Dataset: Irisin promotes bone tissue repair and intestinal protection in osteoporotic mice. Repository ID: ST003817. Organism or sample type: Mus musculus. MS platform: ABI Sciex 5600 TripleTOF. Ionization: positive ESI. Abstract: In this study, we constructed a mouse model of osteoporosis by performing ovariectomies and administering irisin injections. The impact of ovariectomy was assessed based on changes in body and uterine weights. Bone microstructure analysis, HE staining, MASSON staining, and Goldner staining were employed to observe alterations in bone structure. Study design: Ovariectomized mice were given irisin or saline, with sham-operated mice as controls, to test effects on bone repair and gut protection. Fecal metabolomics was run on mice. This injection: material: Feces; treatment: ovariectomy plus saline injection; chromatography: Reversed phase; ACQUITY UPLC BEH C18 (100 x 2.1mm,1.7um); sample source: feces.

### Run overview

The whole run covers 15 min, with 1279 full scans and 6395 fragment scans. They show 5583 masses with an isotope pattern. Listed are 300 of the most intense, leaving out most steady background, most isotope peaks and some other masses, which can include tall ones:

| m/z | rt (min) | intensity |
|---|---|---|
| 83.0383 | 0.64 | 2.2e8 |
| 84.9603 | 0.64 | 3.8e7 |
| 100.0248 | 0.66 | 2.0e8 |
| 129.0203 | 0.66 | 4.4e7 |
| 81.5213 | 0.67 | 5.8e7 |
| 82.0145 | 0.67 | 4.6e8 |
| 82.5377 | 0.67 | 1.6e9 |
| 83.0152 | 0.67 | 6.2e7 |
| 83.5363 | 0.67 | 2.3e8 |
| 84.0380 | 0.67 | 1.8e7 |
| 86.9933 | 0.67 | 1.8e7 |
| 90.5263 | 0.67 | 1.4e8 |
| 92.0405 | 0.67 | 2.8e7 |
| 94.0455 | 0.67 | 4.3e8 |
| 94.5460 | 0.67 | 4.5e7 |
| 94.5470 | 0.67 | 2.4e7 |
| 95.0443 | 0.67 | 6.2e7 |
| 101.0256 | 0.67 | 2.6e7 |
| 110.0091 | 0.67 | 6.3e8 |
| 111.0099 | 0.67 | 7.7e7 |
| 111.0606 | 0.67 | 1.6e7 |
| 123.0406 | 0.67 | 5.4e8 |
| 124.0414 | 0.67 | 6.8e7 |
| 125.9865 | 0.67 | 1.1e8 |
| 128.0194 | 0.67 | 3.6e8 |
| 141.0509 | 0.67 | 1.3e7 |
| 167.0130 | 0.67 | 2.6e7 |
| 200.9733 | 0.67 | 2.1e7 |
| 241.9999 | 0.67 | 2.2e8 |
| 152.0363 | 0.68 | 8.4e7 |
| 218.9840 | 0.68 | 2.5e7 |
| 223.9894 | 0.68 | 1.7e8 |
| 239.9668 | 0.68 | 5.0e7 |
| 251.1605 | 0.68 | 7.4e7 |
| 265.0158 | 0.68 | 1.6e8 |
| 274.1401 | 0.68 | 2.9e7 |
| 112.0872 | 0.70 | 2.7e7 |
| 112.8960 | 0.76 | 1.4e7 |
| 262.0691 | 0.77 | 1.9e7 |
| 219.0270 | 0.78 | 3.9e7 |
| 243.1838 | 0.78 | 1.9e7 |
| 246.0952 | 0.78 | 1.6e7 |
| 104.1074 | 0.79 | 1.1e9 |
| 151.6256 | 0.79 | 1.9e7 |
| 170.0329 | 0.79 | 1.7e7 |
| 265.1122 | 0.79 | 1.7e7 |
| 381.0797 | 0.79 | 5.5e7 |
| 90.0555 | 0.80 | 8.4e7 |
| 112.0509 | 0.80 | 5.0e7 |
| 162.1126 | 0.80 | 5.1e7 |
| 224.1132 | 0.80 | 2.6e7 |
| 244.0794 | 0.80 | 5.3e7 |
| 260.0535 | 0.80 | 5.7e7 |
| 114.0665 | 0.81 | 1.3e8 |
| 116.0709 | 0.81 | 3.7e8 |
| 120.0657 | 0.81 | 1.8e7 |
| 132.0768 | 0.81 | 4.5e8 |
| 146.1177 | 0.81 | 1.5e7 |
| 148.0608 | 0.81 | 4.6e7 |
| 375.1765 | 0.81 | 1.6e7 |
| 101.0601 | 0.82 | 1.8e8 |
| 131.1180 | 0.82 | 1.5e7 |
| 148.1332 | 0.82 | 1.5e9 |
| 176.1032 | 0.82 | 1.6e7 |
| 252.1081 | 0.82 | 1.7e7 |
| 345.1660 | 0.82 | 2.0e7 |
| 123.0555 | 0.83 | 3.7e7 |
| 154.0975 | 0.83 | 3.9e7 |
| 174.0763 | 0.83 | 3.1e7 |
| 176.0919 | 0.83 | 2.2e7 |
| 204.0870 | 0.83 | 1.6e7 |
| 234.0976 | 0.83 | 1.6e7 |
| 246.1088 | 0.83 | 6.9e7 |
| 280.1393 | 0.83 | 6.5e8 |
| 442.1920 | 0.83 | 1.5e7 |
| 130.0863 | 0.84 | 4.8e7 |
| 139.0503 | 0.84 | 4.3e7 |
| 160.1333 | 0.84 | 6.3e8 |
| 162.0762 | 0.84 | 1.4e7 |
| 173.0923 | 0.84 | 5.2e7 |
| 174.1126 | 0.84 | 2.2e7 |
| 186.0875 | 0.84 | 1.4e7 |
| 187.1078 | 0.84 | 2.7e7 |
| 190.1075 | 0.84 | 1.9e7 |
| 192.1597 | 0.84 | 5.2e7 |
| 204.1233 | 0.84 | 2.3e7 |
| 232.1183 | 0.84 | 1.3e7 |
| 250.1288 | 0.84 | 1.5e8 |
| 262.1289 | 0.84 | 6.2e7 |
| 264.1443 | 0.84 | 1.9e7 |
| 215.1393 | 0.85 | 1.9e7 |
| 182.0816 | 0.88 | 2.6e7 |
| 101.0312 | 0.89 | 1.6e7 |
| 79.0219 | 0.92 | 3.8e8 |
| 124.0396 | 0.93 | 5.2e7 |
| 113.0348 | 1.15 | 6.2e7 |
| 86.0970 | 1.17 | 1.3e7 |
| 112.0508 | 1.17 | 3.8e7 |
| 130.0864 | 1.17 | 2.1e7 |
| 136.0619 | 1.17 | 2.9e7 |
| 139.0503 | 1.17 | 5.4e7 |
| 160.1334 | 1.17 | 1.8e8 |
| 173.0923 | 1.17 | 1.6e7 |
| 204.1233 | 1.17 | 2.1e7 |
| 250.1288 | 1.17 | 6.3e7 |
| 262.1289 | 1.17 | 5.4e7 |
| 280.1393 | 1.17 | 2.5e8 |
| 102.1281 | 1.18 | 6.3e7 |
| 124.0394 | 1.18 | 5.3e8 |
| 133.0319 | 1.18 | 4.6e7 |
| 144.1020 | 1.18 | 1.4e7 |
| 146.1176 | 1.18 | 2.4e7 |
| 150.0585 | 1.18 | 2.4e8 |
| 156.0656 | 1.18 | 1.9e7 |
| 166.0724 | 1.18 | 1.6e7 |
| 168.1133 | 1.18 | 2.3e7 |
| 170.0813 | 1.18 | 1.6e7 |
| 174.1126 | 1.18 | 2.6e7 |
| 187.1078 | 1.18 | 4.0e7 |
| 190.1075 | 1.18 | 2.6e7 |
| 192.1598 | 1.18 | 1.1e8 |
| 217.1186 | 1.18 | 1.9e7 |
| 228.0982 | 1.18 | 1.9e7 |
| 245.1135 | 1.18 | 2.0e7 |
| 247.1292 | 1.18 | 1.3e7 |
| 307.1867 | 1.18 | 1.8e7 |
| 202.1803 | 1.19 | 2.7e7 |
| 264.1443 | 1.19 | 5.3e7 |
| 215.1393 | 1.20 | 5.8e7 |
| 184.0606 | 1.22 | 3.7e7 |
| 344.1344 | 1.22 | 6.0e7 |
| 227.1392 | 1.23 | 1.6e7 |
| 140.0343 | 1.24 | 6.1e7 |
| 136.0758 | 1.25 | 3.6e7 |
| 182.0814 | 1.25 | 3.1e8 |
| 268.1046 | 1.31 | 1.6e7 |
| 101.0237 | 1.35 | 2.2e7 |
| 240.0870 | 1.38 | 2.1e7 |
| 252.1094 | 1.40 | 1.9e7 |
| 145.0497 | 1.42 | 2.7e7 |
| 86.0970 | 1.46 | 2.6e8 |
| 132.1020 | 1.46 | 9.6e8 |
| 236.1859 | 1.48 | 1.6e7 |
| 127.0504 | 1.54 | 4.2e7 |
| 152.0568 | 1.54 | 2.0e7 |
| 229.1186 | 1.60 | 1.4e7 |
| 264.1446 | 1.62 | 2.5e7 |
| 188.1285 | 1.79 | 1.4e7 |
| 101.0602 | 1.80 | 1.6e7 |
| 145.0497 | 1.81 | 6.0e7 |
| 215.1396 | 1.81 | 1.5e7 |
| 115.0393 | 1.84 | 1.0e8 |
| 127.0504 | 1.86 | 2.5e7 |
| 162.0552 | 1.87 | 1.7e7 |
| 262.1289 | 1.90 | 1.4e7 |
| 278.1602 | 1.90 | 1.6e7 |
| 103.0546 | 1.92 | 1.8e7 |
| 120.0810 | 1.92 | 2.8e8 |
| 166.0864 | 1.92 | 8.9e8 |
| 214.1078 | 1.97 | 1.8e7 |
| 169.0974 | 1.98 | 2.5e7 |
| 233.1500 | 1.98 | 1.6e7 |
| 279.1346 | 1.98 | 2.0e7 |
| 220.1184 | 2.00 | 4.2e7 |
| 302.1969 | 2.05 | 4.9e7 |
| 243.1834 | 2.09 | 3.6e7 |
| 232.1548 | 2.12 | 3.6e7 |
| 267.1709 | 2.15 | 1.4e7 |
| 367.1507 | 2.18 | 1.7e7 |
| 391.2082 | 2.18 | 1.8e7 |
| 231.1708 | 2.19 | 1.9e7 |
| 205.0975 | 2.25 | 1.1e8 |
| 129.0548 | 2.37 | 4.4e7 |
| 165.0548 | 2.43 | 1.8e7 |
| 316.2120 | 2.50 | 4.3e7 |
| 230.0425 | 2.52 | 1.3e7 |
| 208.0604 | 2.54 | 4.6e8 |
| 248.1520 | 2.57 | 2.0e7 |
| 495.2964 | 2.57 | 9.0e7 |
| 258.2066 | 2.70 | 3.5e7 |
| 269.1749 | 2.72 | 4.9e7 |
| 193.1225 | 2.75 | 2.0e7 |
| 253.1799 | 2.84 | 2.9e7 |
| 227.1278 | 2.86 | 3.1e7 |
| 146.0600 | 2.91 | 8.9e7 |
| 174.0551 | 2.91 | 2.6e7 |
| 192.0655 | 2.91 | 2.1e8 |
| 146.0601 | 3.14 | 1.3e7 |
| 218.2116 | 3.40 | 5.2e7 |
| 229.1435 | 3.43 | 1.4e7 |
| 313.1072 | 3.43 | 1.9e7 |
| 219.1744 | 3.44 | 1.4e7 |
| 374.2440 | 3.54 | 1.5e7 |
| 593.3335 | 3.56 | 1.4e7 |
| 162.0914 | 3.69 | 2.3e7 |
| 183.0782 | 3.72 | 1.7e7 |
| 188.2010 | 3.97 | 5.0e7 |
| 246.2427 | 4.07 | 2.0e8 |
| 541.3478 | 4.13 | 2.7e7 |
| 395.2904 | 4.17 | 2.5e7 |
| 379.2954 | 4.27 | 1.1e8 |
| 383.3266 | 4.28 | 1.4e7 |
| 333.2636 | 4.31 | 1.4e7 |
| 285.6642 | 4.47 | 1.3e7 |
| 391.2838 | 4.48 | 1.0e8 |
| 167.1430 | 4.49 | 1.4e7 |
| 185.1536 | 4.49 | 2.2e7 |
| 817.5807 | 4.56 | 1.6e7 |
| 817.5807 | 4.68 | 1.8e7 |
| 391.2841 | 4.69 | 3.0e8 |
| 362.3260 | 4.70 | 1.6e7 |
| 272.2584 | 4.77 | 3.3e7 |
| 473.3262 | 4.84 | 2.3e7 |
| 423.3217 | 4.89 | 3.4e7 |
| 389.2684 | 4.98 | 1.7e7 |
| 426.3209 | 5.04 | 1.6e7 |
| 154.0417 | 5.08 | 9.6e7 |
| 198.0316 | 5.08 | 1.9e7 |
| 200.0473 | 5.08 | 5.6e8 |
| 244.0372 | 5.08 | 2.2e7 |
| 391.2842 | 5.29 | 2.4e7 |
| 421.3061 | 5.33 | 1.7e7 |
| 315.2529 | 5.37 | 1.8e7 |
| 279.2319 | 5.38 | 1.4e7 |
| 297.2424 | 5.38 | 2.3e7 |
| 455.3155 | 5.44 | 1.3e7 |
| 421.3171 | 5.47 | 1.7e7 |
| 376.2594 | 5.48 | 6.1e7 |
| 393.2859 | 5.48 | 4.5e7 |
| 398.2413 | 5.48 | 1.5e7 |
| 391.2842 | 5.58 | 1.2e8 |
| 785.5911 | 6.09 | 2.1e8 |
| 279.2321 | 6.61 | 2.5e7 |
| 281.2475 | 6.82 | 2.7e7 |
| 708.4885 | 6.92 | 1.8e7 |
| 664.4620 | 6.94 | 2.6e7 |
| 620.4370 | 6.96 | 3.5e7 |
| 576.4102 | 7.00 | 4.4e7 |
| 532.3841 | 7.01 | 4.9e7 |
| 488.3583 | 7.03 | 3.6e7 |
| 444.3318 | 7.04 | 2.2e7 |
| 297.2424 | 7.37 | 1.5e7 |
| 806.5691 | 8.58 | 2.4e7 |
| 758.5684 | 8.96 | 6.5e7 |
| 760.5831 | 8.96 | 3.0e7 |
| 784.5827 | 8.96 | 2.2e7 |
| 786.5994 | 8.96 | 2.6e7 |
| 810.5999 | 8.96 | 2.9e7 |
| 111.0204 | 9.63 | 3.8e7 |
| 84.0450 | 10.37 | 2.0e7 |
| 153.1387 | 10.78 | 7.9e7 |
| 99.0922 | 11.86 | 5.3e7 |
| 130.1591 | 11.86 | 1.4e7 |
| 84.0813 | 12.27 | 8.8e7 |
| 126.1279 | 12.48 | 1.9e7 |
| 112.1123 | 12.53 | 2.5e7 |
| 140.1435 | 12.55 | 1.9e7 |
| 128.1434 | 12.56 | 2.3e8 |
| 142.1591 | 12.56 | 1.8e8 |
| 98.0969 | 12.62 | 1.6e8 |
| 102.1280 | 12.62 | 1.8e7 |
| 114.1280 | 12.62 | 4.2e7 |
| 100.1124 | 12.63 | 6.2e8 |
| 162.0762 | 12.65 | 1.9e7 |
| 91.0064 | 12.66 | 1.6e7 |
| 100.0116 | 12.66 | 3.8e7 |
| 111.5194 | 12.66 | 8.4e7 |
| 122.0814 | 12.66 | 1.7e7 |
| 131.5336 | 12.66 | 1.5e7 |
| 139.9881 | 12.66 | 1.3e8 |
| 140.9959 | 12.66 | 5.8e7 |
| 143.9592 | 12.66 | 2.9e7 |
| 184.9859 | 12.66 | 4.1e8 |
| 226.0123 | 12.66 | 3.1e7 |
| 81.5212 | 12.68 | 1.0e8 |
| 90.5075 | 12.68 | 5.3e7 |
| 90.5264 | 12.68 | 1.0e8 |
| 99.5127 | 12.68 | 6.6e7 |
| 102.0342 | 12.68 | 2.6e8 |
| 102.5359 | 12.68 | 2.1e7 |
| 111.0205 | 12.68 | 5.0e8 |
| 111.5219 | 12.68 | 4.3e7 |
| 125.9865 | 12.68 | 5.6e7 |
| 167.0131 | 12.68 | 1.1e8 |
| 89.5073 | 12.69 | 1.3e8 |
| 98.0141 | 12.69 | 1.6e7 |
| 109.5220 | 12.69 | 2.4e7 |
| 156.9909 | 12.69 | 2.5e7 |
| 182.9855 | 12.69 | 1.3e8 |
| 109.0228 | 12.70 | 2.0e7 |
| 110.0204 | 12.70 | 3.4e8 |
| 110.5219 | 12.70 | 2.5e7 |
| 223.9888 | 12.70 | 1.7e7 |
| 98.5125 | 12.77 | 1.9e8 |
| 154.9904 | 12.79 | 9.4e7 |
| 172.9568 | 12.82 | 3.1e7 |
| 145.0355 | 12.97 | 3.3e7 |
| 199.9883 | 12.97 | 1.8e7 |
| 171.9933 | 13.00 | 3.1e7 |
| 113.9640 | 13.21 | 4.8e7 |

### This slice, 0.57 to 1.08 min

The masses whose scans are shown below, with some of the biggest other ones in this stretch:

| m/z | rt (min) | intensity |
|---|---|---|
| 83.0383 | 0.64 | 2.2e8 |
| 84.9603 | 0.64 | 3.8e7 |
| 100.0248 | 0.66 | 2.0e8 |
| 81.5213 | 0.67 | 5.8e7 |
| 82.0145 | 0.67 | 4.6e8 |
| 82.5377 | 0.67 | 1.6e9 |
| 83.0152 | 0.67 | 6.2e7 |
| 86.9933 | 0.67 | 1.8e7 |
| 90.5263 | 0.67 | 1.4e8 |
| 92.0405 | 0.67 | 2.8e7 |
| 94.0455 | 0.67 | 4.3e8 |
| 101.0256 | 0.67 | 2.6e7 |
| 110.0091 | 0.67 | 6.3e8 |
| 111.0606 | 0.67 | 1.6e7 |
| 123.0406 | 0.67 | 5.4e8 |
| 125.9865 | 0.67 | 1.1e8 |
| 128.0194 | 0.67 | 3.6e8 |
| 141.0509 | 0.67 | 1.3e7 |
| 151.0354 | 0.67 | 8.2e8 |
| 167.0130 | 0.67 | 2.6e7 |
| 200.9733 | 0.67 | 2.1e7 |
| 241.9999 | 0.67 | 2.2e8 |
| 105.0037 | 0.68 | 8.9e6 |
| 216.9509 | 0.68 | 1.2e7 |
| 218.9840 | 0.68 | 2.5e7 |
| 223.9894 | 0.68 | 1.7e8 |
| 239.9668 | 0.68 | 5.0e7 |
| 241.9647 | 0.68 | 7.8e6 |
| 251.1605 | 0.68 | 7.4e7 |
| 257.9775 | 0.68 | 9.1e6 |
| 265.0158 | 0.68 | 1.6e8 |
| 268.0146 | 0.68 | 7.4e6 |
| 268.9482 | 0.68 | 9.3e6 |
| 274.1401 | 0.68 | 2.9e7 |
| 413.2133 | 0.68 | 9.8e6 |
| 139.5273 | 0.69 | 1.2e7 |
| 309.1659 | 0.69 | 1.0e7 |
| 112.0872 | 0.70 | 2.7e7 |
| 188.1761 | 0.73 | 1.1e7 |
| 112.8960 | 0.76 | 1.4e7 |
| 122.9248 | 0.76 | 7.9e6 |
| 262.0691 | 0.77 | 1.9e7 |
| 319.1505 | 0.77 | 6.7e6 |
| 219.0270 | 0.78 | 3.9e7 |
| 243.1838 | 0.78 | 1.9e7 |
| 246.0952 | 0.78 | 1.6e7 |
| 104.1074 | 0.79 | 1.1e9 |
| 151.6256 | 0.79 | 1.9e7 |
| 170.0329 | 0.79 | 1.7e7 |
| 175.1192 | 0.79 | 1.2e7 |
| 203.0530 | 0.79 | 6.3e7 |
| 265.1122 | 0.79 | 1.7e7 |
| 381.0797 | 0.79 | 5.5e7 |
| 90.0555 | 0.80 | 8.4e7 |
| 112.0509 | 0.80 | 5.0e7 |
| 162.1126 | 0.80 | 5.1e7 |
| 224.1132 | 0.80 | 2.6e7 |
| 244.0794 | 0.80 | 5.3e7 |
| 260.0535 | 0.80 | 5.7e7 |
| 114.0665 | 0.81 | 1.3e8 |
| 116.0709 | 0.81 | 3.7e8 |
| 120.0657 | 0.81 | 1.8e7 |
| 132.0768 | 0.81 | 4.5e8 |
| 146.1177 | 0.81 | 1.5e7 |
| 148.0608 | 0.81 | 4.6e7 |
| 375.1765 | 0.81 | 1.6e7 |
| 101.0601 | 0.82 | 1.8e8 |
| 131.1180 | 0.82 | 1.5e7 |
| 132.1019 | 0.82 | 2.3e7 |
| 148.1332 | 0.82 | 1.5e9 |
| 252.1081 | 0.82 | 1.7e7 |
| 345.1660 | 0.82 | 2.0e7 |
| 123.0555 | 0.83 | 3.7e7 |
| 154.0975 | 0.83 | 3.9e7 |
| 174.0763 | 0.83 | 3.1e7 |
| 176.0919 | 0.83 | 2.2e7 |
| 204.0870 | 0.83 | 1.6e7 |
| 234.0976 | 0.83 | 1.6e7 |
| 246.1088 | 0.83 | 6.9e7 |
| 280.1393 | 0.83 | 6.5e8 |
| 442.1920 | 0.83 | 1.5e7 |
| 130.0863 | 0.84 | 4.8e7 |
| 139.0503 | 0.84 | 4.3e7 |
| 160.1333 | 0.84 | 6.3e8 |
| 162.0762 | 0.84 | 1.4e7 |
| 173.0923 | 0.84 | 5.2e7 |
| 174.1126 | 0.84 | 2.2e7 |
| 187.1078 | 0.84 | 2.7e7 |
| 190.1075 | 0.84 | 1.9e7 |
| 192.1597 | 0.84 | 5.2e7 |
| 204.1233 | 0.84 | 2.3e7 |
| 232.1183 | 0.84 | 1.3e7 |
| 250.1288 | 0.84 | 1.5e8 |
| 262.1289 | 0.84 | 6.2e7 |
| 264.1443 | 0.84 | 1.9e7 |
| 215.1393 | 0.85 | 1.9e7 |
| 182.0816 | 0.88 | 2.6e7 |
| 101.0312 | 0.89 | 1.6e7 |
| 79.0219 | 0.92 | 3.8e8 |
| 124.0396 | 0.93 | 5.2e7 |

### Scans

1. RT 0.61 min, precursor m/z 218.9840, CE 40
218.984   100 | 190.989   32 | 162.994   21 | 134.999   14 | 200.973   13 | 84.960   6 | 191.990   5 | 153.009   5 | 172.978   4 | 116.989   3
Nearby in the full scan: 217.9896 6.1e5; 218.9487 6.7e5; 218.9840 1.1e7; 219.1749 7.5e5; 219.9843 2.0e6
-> Precursor loses H2O to 200.973, CO to 190.989, CH2O2 to 172.978. Tentative composition C7H4N2NaO3S+. The call may need more than this one scan. (p = 0.69)

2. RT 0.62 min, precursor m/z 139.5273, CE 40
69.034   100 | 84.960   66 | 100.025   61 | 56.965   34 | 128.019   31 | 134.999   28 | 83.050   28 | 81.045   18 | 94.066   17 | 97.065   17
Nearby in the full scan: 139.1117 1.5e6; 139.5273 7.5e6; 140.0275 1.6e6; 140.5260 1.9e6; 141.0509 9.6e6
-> No confident formula. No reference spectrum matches.

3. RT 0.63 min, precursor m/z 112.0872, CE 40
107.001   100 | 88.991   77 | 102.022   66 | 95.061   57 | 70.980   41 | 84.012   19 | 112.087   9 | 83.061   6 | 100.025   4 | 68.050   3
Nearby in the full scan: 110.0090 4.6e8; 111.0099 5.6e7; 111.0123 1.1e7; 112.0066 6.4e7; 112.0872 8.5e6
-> Precursor loses NH3 to 95.061. Composition C5H10N3+; not identified further. Some main peaks are unassigned, so the spectrum may be mixed. The spectrum may be mixed.

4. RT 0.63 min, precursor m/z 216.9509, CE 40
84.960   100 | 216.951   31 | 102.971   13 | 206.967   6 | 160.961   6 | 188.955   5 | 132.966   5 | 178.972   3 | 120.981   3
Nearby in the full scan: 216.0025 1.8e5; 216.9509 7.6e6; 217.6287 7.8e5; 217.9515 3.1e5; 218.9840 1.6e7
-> Reads as inorganic or metal-containing ion. (p = 0.80)

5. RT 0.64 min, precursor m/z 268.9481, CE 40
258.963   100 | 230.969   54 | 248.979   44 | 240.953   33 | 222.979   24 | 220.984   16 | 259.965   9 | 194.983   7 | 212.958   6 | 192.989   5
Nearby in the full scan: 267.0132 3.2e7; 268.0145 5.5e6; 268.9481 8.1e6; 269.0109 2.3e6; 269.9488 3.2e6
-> Reads as inorganic or metal-containing ion. (p = 0.80)

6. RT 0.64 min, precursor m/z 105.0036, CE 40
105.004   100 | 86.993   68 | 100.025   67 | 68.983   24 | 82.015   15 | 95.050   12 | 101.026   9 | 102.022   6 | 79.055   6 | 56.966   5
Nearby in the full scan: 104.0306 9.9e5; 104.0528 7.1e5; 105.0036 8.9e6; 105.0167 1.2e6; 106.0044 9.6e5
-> Reads as magnesium adduct ion (MgC2H4NONa+). (p = 0.69)

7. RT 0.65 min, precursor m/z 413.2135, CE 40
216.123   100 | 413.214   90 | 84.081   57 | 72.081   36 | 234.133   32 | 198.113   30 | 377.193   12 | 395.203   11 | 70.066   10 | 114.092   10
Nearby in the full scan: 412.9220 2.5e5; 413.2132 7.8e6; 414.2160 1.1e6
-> Likely formula C16H32N2O10 ([M+H]+, ion C16H33N2O10+). (p = 0.97) Class: Organooxygen compounds.

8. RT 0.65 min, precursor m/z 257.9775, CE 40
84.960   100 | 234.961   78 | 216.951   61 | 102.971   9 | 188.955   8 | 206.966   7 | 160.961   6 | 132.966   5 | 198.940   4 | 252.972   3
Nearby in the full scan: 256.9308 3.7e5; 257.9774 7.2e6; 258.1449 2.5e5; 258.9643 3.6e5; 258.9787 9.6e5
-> Reads as inorganic or metal-containing ion. (p = 0.80)

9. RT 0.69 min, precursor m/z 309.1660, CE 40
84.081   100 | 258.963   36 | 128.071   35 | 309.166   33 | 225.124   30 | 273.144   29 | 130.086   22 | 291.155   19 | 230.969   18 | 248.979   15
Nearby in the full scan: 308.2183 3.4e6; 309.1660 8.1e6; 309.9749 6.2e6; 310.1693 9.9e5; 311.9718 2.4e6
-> [M+H]+ of C12H24N2O7, probably fructosyl-lysine, NC(CCCCNCC(=O)C(O)C(O)C(O)CO)C(=O)O. (p = 0.78). Class: Carboxylic acids and derivatives.
Structure candidates for C12H24N2O7 [M+H]+, most likely first: fructosyl-lysine, NC(CCCCNCC(=O)C(O)C(O)C(O)CO)C(=O)O (0.78) | something else (0.22)

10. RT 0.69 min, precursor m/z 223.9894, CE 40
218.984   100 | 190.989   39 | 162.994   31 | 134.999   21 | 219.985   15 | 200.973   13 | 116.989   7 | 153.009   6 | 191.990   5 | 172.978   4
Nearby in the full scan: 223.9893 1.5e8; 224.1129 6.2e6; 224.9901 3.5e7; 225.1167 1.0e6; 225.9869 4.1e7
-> Reads as metal adduct ion. (p = 0.58)

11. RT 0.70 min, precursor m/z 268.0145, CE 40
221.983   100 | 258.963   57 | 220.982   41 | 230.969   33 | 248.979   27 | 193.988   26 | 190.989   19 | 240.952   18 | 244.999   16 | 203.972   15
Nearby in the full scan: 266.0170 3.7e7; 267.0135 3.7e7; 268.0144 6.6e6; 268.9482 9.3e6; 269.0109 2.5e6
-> Reads as inorganic or metal-containing ion. (p = 0.80)

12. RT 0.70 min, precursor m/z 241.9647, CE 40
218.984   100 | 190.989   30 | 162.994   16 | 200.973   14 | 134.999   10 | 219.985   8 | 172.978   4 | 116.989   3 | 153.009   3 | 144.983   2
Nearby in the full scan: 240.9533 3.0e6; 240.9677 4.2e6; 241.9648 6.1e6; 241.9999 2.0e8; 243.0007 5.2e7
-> Reads as inorganic or metal-containing ion. (p = 0.80) The spectrum may be mixed.

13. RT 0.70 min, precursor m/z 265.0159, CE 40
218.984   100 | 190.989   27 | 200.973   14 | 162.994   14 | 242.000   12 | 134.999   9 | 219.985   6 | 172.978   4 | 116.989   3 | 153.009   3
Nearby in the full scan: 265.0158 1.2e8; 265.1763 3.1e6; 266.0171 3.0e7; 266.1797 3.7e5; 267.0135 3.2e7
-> Reads as metal adduct ion. (p = 0.66)

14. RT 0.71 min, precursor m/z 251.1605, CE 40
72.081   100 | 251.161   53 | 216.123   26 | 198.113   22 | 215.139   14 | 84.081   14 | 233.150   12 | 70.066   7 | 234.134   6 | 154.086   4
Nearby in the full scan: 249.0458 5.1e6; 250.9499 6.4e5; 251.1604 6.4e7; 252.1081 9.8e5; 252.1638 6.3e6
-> Likely formula C10H22N2O5 ([M+H]+, ion C10H23N2O5+). (p = 1.00).
Structure candidates for C10H22N2O5 [M+H]+, most likely first: NCCCCNCC(=O)C(O)C(O)C(O)CO (in silico) (0.05) | NCCCCNC1C(O)OC(CO)C(O)C1O (in silico) (0.04) | NCCCCNCC1(O)OC(CO)C(O)C1O (in silico) (0.04) | NCCCCNC(C=O)C(O)C(O)C(O)CO (in silico) (0.03) | something else (0.84)

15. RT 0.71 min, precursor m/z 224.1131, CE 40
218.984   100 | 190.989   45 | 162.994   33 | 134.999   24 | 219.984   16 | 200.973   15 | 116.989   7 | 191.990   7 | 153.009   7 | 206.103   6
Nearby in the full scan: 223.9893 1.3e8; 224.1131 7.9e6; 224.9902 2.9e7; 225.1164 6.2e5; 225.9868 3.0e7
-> Tentative composition C8H18NO6+. A better scan would help confirm this. Some main peaks are unassigned, so the spectrum may be mixed. The spectrum may be mixed.

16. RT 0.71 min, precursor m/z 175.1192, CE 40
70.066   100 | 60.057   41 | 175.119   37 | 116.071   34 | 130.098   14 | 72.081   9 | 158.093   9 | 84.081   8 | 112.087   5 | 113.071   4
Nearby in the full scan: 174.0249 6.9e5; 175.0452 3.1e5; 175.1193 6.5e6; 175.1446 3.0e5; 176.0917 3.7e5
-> Arginine, C6H14N4O2, [M+H]+, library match (level 2). SMILES C(CCNC(=N)N)C(N)C(=O)O

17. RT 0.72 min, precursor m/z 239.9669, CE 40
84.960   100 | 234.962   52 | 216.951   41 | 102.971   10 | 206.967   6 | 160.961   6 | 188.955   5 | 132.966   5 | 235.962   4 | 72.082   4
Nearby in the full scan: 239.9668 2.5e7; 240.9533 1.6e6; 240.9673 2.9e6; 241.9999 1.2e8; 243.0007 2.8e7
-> Reads as inorganic or metal-containing ion. (p = 0.80)

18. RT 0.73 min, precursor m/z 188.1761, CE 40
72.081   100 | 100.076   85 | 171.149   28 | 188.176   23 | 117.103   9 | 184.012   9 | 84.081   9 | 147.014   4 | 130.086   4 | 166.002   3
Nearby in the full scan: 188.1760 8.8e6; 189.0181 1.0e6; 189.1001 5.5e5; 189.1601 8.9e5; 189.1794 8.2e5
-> C9H21N3O, seen as [M+H]+. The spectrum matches N1-Acetylspermidine, CC(=O)NCCCNCCCCN (MSI level 2). Compound class: Organic acids and derivatives > Carboximidic acids and derivatives.

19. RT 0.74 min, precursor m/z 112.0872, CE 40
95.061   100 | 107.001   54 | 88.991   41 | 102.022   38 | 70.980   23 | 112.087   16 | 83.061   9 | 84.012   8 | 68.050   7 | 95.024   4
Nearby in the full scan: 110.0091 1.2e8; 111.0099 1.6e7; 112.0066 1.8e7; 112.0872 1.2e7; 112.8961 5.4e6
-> Precursor loses NH3 to 95.061. [M+H]+ of C5H9N3; best candidate, uncertain: Histamine, NCCc1c[nH]cn1. Some main peaks are unassigned, so the spectrum may be mixed. The spectrum may be mixed.

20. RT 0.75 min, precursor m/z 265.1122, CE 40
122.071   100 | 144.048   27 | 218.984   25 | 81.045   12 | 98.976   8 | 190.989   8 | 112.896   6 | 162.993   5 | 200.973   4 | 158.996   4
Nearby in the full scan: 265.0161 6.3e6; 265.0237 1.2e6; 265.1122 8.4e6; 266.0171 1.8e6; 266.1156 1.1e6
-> Composition C12H17N4OS+; not identified further. (p = 1.00)

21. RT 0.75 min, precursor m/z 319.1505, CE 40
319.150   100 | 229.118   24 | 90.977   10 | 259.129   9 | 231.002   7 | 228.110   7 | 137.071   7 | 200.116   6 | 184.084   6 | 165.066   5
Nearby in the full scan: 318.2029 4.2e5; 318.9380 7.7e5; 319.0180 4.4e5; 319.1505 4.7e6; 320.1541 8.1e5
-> Precursor loses C2H4O2 to 259.129. No confident formula. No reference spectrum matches.

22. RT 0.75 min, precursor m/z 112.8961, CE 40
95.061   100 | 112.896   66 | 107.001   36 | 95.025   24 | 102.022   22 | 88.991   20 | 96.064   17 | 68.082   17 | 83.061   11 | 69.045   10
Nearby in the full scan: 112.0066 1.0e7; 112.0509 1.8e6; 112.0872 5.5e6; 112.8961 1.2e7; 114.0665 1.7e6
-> No confident formula. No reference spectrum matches.

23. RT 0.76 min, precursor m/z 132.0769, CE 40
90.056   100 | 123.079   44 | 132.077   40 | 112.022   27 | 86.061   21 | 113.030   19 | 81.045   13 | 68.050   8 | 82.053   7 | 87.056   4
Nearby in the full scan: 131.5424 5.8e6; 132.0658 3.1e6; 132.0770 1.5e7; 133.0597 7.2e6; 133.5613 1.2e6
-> [M+H]+ of C4H9N3O2, probably Creatine, CN(CC(=O)O)C(=N)N.

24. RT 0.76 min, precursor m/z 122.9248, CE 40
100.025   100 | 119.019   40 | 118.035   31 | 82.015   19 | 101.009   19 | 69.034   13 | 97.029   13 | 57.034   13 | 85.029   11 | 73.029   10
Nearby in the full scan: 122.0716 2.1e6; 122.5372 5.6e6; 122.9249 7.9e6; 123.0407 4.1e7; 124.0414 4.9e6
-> No confident formula. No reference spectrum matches. The spectrum may be mixed.

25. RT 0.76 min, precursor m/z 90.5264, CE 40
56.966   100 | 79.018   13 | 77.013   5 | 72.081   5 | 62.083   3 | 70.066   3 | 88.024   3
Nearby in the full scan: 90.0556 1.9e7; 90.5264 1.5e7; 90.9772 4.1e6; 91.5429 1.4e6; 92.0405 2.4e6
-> No confident formula. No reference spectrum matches. The spectrum may be mixed.

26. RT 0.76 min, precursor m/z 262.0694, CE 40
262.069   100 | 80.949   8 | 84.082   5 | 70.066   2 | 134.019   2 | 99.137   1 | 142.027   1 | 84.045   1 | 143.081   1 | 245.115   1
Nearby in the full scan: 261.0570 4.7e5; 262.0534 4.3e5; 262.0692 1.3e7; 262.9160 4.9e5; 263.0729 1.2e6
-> Tentative composition C8H17KNO6+. Another ion of the same compound would help confirm this.

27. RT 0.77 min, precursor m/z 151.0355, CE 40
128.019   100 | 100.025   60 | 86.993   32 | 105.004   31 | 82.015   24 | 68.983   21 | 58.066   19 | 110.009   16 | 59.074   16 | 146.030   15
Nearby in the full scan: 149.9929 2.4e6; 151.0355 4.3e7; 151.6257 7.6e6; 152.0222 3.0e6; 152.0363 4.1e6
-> Reads as magnesium adduct ion (MgC5H7N2O2+). (p = 0.79)

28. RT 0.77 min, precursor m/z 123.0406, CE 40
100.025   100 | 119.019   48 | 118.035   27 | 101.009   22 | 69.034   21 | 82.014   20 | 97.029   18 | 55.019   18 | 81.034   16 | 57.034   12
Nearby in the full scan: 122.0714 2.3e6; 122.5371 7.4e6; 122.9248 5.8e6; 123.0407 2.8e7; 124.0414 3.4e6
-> Reads as magnesium adduct ion (MgC4H7N2O+). (p = 0.72)

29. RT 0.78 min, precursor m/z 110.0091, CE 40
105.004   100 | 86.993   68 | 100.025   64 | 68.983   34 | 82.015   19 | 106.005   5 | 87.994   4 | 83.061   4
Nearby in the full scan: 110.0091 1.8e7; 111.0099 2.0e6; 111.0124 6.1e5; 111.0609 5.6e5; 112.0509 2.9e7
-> Reads as magnesium adduct ion (MgC3H4NO2+). (p = 0.96)

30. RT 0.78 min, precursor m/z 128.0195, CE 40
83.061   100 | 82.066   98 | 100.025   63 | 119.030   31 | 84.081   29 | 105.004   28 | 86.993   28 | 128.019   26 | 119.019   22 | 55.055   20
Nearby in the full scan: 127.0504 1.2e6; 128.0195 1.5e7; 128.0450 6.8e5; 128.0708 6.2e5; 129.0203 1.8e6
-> Reads as magnesium adduct ion (MgC3H6NO3+). (p = 0.66)

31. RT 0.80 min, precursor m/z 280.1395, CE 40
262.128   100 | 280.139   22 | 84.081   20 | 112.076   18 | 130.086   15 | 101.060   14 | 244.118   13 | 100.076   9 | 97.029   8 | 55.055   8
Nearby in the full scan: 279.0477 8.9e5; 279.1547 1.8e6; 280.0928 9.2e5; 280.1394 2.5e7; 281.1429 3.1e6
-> Precursor loses 2 H2O to 244.118. Likely formula C11H21NO7 ([M+H]+, ion C11H22NO7+).

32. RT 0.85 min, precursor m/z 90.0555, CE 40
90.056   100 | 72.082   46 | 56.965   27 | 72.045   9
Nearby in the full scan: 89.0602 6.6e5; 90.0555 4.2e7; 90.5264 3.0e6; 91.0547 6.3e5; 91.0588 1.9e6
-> Precursor loses H2O to 72.045. Likely formula C3H7NO2 ([M+H]+, ion C3H8NO2+).

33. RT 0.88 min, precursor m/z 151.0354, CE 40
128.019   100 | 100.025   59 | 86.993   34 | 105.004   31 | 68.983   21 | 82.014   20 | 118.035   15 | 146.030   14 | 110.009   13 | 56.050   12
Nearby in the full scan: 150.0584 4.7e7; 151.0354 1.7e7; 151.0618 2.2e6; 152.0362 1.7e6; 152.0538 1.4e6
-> Reads as magnesium adduct ion (MgC5H7N2O2+). (p = 0.79)

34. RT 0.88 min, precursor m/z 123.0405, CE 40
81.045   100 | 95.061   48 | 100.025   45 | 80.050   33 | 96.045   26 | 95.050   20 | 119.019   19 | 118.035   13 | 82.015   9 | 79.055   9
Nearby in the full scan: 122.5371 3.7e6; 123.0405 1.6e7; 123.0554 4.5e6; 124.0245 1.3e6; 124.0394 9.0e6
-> Reads as magnesium adduct ion (MgC4H7N2O+). A better scan would help confirm this. (p = 0.71)

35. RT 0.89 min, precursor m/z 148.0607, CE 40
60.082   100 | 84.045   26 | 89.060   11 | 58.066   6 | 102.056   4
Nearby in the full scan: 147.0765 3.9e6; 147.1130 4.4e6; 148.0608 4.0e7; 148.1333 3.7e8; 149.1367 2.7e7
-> [M+H]+ of C5H9NO4, probably glutamic acid, NC(CCC(=O)O)C(=O)O. (p = 0.88) Class: Carboxylic acids and derivatives. The spectrum may be mixed.
Structure candidates for C5H9NO4 [M+H]+, most likely first: glutamic acid, NC(CCC(=O)O)C(=O)O (0.88) | something else (0.12)

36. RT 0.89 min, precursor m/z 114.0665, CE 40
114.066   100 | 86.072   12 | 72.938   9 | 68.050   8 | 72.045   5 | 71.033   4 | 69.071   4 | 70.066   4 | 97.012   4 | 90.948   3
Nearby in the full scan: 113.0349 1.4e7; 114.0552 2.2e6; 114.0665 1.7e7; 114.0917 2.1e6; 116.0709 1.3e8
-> Precursor loses CO to 86.072. [M+H]+ of C4H7N3O; best candidate, uncertain: Creatinine, CN1CC(=O)NC1=N.

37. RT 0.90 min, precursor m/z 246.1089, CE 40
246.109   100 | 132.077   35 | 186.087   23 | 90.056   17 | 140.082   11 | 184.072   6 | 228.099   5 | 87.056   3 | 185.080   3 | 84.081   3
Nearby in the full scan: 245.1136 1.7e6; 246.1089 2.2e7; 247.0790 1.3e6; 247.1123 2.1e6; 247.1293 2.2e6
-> Precursor loses H2O to 228.099. Tentative composition C9H16N3O5+. (p = 0.54).
Structure candidates for C9H15N3O5 [M+H]+, most likely first: CN(CC(=O)O)C(=N)NCCCC(=O)C(=O)O (in silico) (0.18) | something else (0.82)

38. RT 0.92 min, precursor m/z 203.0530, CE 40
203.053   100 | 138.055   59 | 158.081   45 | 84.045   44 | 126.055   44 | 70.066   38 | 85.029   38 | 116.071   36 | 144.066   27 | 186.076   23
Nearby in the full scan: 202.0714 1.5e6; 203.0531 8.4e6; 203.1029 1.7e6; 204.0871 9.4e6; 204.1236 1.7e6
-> By mass alone: 138.055 C7H8NO2+, 126.055 C6H8NO2+, 84.045 C4H6NO+. Commonly read as 84.045 (glutamate or glutamine fragment), though other structures fit. No confident formula. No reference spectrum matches.

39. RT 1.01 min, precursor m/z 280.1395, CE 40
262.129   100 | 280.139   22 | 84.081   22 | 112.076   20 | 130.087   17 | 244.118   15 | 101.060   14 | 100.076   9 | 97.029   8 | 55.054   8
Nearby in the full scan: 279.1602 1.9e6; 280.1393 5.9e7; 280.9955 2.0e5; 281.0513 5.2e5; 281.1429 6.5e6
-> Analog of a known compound (CC(CO)NC(C=O)C(O)C(O)C(O)CO); mass difference +42.0106, +C2H2O. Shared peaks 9, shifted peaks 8. So [M+H]+ of C11H21NO7. Treat the relationship as a lead only.

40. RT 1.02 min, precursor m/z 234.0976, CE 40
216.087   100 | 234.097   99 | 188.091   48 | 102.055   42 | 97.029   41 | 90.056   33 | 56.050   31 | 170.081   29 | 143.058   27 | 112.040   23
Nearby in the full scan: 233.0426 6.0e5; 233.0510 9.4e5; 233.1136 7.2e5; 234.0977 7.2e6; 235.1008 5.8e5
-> Composition C9H16NO6+; not identified further. (p = 1.00) Class: Carboxylic acids and derivatives.

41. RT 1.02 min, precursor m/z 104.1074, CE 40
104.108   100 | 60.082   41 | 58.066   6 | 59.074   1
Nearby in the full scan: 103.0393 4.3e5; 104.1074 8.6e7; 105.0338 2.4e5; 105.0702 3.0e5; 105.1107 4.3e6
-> Choline, C[N+](C)(C)CCO; C5H14NO, [M]+. No standard was run. (p = 0.93). Class: Organonitrogen compounds.
Structure candidates for C5H14NO [M]+, most likely first: Choline, C[N+](C)(C)CCO (0.93) | something else (0.07)

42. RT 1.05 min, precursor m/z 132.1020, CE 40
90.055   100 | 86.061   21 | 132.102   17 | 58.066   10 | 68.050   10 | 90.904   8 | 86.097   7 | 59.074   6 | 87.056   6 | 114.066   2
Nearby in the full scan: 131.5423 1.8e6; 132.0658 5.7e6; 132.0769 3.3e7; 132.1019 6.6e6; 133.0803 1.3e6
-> Likely formula C6H13NO2 ([M+H]+, ion C6H14NO2+). (p = 0.95) Class: Carboxylic acids and derivatives.

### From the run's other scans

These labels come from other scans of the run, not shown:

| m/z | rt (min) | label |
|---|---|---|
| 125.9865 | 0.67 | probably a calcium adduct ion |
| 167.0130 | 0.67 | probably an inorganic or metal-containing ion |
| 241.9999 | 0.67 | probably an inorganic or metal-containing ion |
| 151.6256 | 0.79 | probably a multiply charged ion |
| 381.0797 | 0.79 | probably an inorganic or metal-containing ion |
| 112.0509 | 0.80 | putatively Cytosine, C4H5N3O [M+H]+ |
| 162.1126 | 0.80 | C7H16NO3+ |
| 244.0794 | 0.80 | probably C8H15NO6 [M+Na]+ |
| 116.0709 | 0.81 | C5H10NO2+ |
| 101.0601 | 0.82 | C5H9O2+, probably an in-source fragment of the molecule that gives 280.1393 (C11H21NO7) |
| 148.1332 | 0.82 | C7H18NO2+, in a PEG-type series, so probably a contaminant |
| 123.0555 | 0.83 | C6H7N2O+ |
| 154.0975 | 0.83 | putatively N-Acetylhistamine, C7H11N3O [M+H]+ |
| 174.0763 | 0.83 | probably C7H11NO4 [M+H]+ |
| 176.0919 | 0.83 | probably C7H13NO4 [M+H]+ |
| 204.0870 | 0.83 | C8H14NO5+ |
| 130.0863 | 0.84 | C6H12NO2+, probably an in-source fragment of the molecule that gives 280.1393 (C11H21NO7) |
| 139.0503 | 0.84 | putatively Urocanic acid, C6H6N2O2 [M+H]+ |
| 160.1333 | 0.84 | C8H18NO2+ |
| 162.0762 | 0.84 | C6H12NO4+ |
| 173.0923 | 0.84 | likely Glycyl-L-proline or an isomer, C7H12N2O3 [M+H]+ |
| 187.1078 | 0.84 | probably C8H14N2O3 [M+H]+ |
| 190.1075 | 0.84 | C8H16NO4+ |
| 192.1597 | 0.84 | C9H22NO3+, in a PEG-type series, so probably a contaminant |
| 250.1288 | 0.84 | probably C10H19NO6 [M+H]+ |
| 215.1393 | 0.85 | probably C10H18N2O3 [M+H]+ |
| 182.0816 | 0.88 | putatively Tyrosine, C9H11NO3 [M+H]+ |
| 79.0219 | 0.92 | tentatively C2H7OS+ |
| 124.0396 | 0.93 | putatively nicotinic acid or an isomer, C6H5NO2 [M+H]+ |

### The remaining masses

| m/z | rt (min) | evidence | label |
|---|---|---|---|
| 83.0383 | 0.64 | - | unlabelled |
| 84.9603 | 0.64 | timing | probably an in-source fragment of the molecule that gives 218.9840 (tentatively C7H4N2NaO3S+) |
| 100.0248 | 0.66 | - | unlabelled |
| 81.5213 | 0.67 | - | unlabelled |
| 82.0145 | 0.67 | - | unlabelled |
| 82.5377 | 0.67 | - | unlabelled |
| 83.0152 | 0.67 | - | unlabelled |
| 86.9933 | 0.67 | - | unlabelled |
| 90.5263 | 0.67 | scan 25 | unlabelled |
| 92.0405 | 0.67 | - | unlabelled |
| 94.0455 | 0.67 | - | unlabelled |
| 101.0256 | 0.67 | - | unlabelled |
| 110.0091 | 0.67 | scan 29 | probably a magnesium adduct ion |
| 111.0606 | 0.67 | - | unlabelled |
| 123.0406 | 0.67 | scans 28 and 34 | probably a magnesium adduct ion |
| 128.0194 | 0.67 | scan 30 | probably a magnesium adduct ion |
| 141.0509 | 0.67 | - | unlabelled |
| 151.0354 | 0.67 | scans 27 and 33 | probably a magnesium adduct ion |
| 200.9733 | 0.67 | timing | probably an in-source fragment of the molecule that gives 218.9840 (tentatively C7H4N2NaO3S+) |
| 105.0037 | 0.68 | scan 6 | probably a magnesium adduct ion |
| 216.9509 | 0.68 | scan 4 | probably an inorganic or metal-containing ion |
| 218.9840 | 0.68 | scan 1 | tentatively C7H4N2NaO3S+ |
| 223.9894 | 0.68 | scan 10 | probably a metal adduct ion |
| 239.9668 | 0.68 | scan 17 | probably an inorganic or metal-containing ion |
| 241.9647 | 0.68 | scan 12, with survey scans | probably an isotope peak of 239.9668 |
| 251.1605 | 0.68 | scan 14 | probably C10H22N2O5 [M+H]+ |
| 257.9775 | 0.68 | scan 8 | probably an inorganic or metal-containing ion |
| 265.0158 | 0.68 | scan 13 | probably a metal adduct ion |
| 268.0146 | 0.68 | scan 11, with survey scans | probably an isotope peak of 265.0158 |
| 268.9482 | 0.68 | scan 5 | probably an inorganic or metal-containing ion |
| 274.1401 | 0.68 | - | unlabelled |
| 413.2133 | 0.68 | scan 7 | probably C16H32N2O10 [M+H]+ |
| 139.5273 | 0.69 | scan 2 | unlabelled |
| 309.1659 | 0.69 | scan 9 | likely fructosyl-lysine, C12H24N2O7 [M+H]+ |
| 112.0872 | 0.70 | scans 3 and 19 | tentatively Histamine, C5H9N3 [M+H]+ (the spectrum may be mixed) |
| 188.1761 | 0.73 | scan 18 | putatively N1-Acetylspermidine, C9H21N3O [M+H]+ |
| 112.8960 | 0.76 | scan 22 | unlabelled |
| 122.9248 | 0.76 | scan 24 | unlabelled |
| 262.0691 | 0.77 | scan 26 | tentatively C8H17KNO6+ |
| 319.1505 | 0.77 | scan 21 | unlabelled |
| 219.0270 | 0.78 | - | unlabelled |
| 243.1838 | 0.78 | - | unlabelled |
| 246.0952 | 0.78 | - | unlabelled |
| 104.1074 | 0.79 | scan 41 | Choline, C5H14NO [M]+, though it lies in a PEG-type series |
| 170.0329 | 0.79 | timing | probably [M+K]+ of the molecule that gives 132.0768 (likely Creatine) |
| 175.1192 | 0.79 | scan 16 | putatively Arginine, C6H14N4O2 [M+H]+ |
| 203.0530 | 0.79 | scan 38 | unlabelled |
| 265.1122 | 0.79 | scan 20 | C12H17N4OS+ |
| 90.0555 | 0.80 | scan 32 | probably C3H7NO2 [M+H]+ |
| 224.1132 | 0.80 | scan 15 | tentatively C8H18NO6+ (the spectrum may be mixed) |
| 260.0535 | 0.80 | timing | probably [M+K]+ of the molecule that gives 244.0794 (C8H15NO6) |
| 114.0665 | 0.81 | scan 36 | tentatively Creatinine, C4H7N3O [M+H]+ |
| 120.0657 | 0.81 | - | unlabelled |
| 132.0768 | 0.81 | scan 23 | likely Creatine, C4H9N3O2 [M+H]+ |
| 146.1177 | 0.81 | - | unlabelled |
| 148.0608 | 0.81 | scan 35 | likely glutamic acid, C5H9NO4 [M+H]+ (the spectrum may be mixed) |
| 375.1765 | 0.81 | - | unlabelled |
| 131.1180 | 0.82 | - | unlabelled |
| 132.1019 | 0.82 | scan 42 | probably C6H13NO2 [M+H]+ |
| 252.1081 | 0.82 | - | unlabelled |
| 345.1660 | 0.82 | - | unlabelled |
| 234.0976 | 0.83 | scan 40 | C9H16NO6+ |
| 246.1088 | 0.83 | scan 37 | tentatively C9H16N3O5+ |
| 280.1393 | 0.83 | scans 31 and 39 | probably C11H21NO7 [M+H]+ |
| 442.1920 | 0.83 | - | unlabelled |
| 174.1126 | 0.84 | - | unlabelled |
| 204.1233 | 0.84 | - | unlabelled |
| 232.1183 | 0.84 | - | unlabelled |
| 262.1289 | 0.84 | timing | probably [M+H-H2O]+ of the molecule that gives 280.1393 (C11H21NO7) |
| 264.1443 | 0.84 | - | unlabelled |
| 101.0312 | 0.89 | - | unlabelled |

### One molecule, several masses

- At 0.80 min, 2 masses probably come from one molecule, C8H15NO6: 244.0794 [M+Na]+ and 260.0535 [M+K]+.
- At 0.81 min, 2 masses probably come from one molecule, likely Creatine (C4H9N3O2): 132.0768 [M+H]+ and 170.0329 [M+K]+.
- At 0.83 min, 4 masses probably come from one molecule, C11H21NO7: 280.1393 [M+H]+, 262.1289 [M+H-H2O]+, 101.0601 fragment and 130.0863 fragment.